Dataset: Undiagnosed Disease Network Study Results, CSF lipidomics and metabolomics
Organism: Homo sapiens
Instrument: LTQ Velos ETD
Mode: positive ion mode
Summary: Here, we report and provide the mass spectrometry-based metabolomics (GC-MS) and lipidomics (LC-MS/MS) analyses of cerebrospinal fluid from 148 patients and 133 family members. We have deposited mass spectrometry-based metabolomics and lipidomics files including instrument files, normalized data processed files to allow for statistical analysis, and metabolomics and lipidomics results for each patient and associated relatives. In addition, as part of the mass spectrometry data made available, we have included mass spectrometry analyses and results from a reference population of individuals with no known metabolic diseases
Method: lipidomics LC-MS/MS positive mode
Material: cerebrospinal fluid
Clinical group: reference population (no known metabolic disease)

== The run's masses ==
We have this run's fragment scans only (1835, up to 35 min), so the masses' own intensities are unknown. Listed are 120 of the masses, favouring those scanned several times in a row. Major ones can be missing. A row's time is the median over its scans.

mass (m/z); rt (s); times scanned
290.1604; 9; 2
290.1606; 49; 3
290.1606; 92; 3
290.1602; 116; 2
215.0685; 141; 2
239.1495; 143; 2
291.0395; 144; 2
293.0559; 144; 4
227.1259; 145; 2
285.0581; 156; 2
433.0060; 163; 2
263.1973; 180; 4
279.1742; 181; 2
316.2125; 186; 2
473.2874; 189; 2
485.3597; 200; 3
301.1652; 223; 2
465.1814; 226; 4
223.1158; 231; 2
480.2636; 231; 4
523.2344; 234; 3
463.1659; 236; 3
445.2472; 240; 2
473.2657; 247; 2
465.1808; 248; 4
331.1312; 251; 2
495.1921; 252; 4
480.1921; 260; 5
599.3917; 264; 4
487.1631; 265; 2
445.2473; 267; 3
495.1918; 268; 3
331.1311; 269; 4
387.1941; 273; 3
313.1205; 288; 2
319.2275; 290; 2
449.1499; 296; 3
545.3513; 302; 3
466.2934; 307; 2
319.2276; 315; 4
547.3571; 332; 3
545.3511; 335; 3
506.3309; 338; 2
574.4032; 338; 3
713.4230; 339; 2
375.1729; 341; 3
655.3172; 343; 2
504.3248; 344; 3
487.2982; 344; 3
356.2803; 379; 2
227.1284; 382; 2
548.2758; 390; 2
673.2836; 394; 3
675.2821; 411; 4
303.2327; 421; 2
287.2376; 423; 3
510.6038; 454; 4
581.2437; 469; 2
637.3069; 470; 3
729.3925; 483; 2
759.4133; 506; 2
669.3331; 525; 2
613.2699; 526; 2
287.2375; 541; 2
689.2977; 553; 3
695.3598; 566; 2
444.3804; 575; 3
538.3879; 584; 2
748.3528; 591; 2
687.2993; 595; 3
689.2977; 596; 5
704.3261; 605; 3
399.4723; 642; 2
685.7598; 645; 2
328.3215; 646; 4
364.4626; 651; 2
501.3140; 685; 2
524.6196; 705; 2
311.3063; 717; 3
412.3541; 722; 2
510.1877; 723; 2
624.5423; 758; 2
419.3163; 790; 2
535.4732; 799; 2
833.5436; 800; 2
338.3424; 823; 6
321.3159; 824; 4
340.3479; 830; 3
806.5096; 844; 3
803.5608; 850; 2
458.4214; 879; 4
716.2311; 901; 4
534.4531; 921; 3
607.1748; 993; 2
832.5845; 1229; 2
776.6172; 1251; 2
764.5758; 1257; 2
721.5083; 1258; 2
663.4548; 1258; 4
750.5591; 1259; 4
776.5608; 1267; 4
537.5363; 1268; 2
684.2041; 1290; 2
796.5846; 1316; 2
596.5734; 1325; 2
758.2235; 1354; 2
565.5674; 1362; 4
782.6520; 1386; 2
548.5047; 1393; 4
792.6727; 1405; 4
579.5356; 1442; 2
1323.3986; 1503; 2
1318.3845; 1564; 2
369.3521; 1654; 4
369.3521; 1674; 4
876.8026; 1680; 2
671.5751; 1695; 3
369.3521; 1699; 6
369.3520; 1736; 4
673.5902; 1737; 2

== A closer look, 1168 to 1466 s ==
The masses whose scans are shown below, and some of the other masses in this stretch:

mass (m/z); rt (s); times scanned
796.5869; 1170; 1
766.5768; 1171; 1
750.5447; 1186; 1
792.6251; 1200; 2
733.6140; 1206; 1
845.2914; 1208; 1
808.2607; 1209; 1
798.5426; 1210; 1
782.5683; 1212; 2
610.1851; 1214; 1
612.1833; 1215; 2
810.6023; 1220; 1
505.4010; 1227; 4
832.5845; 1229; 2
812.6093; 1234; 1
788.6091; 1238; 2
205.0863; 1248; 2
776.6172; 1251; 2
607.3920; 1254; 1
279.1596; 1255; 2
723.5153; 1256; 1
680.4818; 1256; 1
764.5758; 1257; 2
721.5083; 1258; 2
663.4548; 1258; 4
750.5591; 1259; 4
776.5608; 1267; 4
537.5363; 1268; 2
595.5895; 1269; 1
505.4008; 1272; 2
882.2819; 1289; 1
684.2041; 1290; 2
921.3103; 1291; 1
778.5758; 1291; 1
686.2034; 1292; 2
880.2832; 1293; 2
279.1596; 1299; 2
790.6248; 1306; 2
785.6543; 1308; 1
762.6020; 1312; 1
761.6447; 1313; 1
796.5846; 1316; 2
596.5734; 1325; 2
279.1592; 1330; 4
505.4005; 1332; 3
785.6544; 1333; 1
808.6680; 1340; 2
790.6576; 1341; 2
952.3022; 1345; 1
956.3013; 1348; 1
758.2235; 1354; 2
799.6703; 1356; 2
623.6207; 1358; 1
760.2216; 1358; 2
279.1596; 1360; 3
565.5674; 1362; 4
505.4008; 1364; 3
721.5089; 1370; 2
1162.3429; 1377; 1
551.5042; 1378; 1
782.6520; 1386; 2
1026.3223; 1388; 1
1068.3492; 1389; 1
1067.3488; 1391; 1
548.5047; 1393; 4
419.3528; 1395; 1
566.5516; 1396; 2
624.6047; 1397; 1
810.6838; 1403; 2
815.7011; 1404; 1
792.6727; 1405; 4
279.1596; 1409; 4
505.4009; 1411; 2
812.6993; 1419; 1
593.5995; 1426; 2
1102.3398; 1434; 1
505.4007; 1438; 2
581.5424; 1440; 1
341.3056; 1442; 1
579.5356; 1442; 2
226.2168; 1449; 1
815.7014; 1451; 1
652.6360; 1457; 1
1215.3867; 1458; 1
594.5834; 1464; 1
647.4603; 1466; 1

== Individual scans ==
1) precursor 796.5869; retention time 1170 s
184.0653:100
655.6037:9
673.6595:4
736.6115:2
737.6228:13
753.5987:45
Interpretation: Tentative composition C45H83NO8P+. This scan alone may not settle the call. Confidence 0.70.
Peak formulas, by exact mass:
655.6037 C44H79O3+

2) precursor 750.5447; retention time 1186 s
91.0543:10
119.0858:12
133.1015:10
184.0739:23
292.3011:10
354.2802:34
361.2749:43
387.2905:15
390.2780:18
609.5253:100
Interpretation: Ion formula C43H77NO7P+; adduct and structure open. Confidence 0.99. Likely class: Glycerophospholipids.
Peak formulas, by exact mass:
91.0543 C7H7+
119.0858 C9H11+
133.1015 C10H13+
184.0739 C5H15NO4P+
292.3011 C20H38N+
361.2749 C23H37O3+
387.2905 C25H39O3+
609.5253 C41H69O3+

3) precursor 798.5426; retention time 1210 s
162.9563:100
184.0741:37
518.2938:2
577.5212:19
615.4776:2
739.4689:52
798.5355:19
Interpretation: C42H82KNO8P+; most likely C42H82NO8P as [M+K]+. No structure assigned. Confidence 0.86. Likely class: Glycerophospholipids.
Peak formulas, by exact mass:
162.9563 C2H5KO4P+
739.4689 C39H73KO8P+ (loss of C3H9N)
798.5355 C42H82KNO8P+ (precursor)

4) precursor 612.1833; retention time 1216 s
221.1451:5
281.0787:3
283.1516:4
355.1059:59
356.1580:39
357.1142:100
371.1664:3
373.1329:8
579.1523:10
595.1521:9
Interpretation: Reads as siloxane background ion. This scan alone may not settle the call. Confidence 0.93.

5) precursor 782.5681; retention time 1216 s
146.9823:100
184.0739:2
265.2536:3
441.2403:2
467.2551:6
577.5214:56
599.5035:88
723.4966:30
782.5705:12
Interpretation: Appears at about the same time as scan 3, and the two masses fit one molecule, C42H82NO8P, as [M+K]+ there and [M+Na]+ here. [M+Na]+ of PC 34:1, C42H82NO8P. Confidence 0.97.
Peak formulas, by exact mass:
146.9823 C2H5NaO4P+
467.2551 C23H41NaO6P+
723.4966 C39H73NaO8P+ (loss of C3H9N)
782.5705 C42H82NNaO8P+ (precursor)

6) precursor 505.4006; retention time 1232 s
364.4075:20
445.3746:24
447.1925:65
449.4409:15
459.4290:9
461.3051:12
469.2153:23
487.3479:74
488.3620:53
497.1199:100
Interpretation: Tentative composition C30H53N2O4+. This scan alone may not settle the call.

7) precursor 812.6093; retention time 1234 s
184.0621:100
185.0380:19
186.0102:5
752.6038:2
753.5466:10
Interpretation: A weak lead: PC 38:4, C46H84NO8P, [M+H]+. What was isolated is the M+2 isotope of that ion. Confidence 0.55.

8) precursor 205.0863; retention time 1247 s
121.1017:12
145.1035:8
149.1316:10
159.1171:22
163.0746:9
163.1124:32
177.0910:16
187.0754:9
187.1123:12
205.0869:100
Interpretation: Tentative composition C12H13O3+. This scan alone may not settle the call.

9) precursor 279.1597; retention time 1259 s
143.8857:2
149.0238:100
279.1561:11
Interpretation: C16H23O4+; most likely C16H22O4 as [M+H]+. No structure assigned. Confidence 0.93. Likely class: Benzene and substituted derivatives.
Structure candidates for C16H22O4 [M+H]+, most likely first:
Diisobutyl phthalate, CC(C)COC(=O)c1ccccc1C(=O)OCC(C)C (21%)
Octyl hydrogen phthalate, CCCCCCCCOC(=O)c1ccccc1C(=O)O (6%)
Dibutyl phthalate, CCCCOC(=O)c1ccccc1C(=O)OCCCC (6%)
other (67%)
Peak formulas, by exact mass:
149.0238 C8H5O3+
279.1561 C16H23O4+ (precursor)

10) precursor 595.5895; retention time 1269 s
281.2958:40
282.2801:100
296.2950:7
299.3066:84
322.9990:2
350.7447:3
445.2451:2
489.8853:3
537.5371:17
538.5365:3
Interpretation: Formula candidates: C36H75N4O2+, score 0.08. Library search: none.

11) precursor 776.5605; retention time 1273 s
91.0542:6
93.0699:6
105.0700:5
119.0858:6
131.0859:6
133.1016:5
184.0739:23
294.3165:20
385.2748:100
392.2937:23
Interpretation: Ion formula C45H79NO7P+; adduct and structure open. Confidence 1.00. Likely class: Glycerophospholipids.
Peak formulas, by exact mass:
91.0542 C7H7+
93.0699 C7H9+
105.0700 C8H9+
119.0858 C9H11+
131.0859 C10H11+
133.1016 C10H13+
184.0739 C5H15NO4P+
294.3165 C20H40N+

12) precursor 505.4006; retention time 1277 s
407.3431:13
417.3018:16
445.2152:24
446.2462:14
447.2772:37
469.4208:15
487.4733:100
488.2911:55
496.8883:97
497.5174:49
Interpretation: Tentative composition C30H53N2O4+. This scan alone may not settle the call.

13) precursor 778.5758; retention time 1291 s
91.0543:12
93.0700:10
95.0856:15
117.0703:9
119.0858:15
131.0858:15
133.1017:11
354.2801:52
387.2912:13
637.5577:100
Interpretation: Ion formula C45H81NO7P+; adduct and structure open. Confidence 1.00.
Peak formulas, by exact mass:
91.0543 C7H7+
93.0700 C7H9+
95.0856 C7H11+
117.0703 C9H9+
119.0858 C9H11+
131.0858 C10H11+
133.1017 C10H13+
387.2912 C25H39O3+
637.5577 C43H73O3+

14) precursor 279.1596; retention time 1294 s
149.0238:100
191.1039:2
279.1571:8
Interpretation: C16H23O4+; most likely C16H22O4 as [M+H]+. No structure assigned. Confidence 0.84. Likely class: Benzene and substituted derivatives.
Peak formulas, by exact mass:
149.0238 C8H5O3+
279.1571 C16H23O4+ (precursor)

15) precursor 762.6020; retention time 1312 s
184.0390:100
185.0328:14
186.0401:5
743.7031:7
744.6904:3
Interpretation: C42H85NO8P+; most likely C42H84NO8P as [M+H]+. No structure assigned. This scan alone may not settle the call. Confidence 0.71.
Peak formulas, by exact mass:
186.0401 C7H8NO5+

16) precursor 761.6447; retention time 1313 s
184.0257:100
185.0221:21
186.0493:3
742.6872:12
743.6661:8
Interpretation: Tentative composition C43H88N2O6P+. What was isolated is the M+2 isotope of that ion.

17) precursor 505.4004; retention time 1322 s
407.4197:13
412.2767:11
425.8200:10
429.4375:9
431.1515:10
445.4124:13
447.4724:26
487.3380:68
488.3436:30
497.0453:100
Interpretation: Tentative composition C30H53N2O4+. This scan alone may not settle the call.

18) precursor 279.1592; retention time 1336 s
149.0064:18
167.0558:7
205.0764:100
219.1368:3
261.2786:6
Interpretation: Ion formula C16H23O4+; adduct and structure open. This scan alone may not settle the call. Much of the strong signal is not assigned to this ion.

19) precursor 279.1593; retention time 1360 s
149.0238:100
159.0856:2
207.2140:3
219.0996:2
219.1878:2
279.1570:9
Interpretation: C16H23O4+; most likely C16H22O4 as [M+H]+. No structure assigned. Confidence 0.93. Likely class: Benzene and substituted derivatives.
Structure candidates for C16H22O4 [M+H]+, most likely first:
Diisobutyl phthalate, CC(C)COC(=O)c1ccccc1C(=O)OCC(C)C (26%)
Dibutyl phthalate, CCCCOC(=O)c1ccccc1C(=O)OCCCC (6%)
Octyl hydrogen phthalate, CCCCCCCCOC(=O)c1ccccc1C(=O)O (5%)
other (63%)
Peak formulas, by exact mass:
149.0238 C8H5O3+
279.1570 C16H23O4+ (precursor)

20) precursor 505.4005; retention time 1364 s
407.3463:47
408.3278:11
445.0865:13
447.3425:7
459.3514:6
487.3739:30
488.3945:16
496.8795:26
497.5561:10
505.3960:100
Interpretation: Tentative composition C30H53N2O4+. This scan alone may not settle the call.

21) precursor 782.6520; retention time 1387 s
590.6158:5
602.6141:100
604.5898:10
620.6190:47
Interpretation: Ion formula C46H88NO8+; adduct and structure open. This scan alone may not settle the call.

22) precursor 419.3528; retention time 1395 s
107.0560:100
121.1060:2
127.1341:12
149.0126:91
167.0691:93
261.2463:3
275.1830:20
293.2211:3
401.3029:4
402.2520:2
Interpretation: Tentative composition C27H47O3+. This scan alone may not settle the call. Much of the strong signal is not assigned to this ion.

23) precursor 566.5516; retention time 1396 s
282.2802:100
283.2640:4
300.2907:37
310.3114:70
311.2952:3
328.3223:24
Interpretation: C36H72NO3+; most likely C36H71NO3 as [M+H]+. No structure assigned. Confidence 0.99.
Structure candidates for C36H71NO3 [M+H]+, most likely first:
N-hexadecanoyl-N-(2-hydroxyethyl)octadecanamide, CCCCCCCCCCCCCCCCCC(=O)N(CCO)C(=O)CCCCCCCCCCCCCCC (6%)
CCCCCCCCCCCCCCCCCC(=O)NCCOC(=O)CCCCCCCCCCCCCCC (in silico) (3%)
CCCCCCCCCCCCCCCCCC(=O)OCCNC(=O)CCCCCCCCCCCCCCC (in silico) (3%)
other (88%)
Peak formulas, by exact mass:
282.2802 C18H36NO+
300.2907 C18H38NO2+
310.3114 C20H40NO+
328.3223 C20H42NO2+

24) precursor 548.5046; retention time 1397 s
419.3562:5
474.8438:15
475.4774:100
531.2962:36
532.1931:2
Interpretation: Ion formula C35H66NO3+; adduct and structure open. Confidence 0.97. Likely class: Fatty Acyls. This scan alone may not settle the call.
Peak formulas, by exact mass:
419.3562 C27H47O3+

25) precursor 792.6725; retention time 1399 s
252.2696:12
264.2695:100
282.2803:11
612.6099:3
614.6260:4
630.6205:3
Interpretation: Likely the lipid HexCer 42:2;O2 (C48H91NO8, [M+H-H2O]+). Confidence 0.82.
Peak formulas, by exact mass:
252.2696 C17H34N+
264.2695 C18H34N+
282.2803 C18H36NO+
614.6260 C42H80NO+

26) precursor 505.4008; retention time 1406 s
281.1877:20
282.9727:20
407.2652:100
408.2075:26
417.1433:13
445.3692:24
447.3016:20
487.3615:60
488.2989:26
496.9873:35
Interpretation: Tentative composition C30H53N2O4+. This scan alone may not settle the call.

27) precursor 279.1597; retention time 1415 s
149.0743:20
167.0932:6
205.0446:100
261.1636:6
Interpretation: Ion formula C16H23O4+; adduct and structure open. This scan alone may not settle the call. Much of the strong signal is not assigned to this ion.

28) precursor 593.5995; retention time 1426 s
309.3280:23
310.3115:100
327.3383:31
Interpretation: Likely CCCCCCCCCCCCCCCCCC(=O)NCCNC(=O)CCCCCCCCCCCCCCCCC or a close isomer (C38H76N2O2, [M+H]+). Confidence 0.75. Likely class: Fatty Acyls.
Peak formulas, by exact mass:
309.3280 C20H41N2+
310.3115 C20H40NO+
327.3383 C20H43N2O+

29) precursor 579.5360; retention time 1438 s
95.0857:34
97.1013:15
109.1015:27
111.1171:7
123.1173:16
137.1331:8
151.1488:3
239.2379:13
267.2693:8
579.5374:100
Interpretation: Tentative composition C37H71O4+.
Peak formulas, by exact mass:
95.0857 C7H11+
97.1013 C7H13+
109.1015 C8H13+
111.1171 C8H15+
123.1173 C9H15+
137.1331 C10H17+
151.1488 C11H19+
239.2379 C16H31O+
267.2693 C18H35O+
579.5374 C37H71O4+ (precursor)

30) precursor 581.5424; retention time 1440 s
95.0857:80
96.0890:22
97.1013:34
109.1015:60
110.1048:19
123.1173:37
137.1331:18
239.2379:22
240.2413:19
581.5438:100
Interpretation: Tentative composition C37H71O4+.

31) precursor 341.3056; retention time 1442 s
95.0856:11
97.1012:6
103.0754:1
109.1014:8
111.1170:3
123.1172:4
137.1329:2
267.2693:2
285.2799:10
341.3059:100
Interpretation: Likely the lipid MG 18:0 (C21H42O4, [M+H-H2O]+). Confidence 0.83.
Peak formulas, by exact mass:
95.0856 C7H11+
97.1012 C7H13+
103.0754 C5H11O2+
109.1014 C8H13+
111.1170 C8H15+
123.1172 C9H15+
137.1329 C10H17+
267.2693 C18H35O+ (loss of C3H6O2)
285.2799 C18H37O2+ (loss of C3H4O)
341.3059 C21H41O3+ (precursor)

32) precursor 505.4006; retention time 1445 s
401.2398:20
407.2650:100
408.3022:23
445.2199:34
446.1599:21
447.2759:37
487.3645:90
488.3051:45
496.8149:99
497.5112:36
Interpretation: Tentative composition C30H53N2O4+. This scan alone may not settle the call.

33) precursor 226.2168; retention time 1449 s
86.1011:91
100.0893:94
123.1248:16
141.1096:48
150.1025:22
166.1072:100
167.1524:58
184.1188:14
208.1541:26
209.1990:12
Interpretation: Tentative composition C14H28NO+. This scan alone may not settle the call.

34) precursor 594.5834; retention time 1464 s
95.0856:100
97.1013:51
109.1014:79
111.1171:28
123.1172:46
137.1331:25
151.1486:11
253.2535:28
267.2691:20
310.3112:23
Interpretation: Ion formula C38H76NO3+; adduct and structure open. Confidence 0.96.
Peak formulas, by exact mass:
95.0856 C7H11+
97.1013 C7H13+
109.1014 C8H13+
111.1171 C8H15+
123.1172 C9H15+
137.1331 C10H17+
151.1486 C11H19+
253.2535 C17H33O+
267.2691 C18H35O+
310.3112 C20H40NO+

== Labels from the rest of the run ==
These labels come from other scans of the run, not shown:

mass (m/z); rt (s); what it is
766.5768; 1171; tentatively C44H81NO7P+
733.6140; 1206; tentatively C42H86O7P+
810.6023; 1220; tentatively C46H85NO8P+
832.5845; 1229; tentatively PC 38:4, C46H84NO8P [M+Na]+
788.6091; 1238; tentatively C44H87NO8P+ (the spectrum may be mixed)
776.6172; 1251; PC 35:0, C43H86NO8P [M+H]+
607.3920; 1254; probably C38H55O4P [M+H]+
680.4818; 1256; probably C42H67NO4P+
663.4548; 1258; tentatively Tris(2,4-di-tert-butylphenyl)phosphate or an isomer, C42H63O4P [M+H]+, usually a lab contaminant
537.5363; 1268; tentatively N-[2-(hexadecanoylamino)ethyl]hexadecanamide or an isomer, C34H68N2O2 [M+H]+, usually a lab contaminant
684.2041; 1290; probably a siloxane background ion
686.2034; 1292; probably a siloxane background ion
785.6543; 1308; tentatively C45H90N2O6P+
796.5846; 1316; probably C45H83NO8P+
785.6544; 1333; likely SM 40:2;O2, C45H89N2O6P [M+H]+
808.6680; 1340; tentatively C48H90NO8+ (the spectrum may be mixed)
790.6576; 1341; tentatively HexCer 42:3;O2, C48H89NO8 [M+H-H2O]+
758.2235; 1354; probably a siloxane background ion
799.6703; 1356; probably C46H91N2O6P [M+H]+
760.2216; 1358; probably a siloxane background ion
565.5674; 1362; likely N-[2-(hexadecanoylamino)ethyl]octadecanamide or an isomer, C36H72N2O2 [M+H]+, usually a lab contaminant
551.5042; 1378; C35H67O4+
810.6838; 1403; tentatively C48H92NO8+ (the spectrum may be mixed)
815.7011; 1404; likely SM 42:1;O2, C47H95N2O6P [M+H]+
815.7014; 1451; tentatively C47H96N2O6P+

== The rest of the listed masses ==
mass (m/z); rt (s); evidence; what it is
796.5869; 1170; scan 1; tentatively C45H83NO8P+
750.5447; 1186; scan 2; C43H77NO7P+
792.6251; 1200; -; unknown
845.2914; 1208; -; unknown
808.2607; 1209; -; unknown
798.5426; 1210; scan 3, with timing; probably [M+K]+ of the molecule that gives 782.5683 (PC 34:1)
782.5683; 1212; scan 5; PC 34:1, C42H82NO8P [M+Na]+
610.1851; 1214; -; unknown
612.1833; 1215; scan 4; probably a siloxane background ion
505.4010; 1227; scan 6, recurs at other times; tentatively C30H53N2O4+ (perhaps background, or a peak's tail)
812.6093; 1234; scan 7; perhaps an isotope peak of C46H85NO8P+
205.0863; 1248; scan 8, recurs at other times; tentatively C12H13O3+ (perhaps background, or a peak's tail)
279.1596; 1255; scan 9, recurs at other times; probably C16H22O4 [M+H]+ (perhaps background, or a peak's tail)
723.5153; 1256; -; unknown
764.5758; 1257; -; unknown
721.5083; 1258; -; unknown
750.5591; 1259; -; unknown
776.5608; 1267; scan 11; C45H79NO7P+
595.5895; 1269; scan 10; unknown
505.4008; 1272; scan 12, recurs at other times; tentatively C30H53N2O4+ (perhaps background, or a peak's tail)
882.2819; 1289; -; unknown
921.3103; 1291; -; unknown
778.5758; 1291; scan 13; C45H81NO7P+
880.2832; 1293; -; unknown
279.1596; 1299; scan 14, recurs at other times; probably C16H22O4 [M+H]+ (perhaps background, or a peak's tail)
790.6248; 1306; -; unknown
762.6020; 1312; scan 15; probably C42H84NO8P [M+H]+
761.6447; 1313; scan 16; perhaps an isotope peak of C43H88N2O6P+
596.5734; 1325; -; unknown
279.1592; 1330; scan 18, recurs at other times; probably C16H23O4+ (the spectrum may be mixed) (perhaps background, or a peak's tail)
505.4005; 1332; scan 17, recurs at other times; tentatively C30H53N2O4+ (perhaps background, or a peak's tail)
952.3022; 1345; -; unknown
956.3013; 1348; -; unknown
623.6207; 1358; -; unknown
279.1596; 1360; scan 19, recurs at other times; probably C16H22O4 [M+H]+ (perhaps background, or a peak's tail)
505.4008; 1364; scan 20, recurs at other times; tentatively C30H53N2O4+ (perhaps background, or a peak's tail)
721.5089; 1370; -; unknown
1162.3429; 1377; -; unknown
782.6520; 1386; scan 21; probably C46H88NO8+
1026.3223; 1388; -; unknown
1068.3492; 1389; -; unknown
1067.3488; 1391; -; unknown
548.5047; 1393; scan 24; probably C35H66NO3+
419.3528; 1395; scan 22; tentatively C27H47O3+ (the spectrum may be mixed)
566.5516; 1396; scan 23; probably C36H71NO3 [M+H]+
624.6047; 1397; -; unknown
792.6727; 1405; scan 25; likely HexCer 42:2;O2, C48H91NO8 [M+H-H2O]+
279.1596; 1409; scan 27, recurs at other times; probably C16H23O4+ (the spectrum may be mixed) (perhaps background, or a peak's tail)
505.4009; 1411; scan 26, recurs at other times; tentatively C30H53N2O4+ (perhaps background, or a peak's tail)
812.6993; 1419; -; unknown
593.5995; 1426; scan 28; likely CCCCCCCCCCCCCCCCCC(=O)NCCNC(=O)CCCCCCCCCCCCCCCCC or an isomer, C38H76N2O2 [M+H]+, usually a lab contaminant
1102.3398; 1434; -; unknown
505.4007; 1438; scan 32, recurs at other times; tentatively C30H53N2O4+ (perhaps background, or a peak's tail)
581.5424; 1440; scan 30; perhaps an isotope peak of C37H71O4+
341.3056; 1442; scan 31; likely MG 18:0, C21H42O4 [M+H-H2O]+
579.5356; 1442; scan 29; tentatively C37H71O4+
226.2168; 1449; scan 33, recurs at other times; tentatively C14H28NO+ (perhaps background, or a peak's tail)
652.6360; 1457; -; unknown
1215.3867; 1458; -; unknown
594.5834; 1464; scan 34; C38H76NO3+
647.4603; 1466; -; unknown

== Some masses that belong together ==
- At 1212 s, 2 masses probably come from one molecule, PC 34:1 (C42H82NO8P): 782.5683 [M+Na]+ and 798.5426 [M+K]+.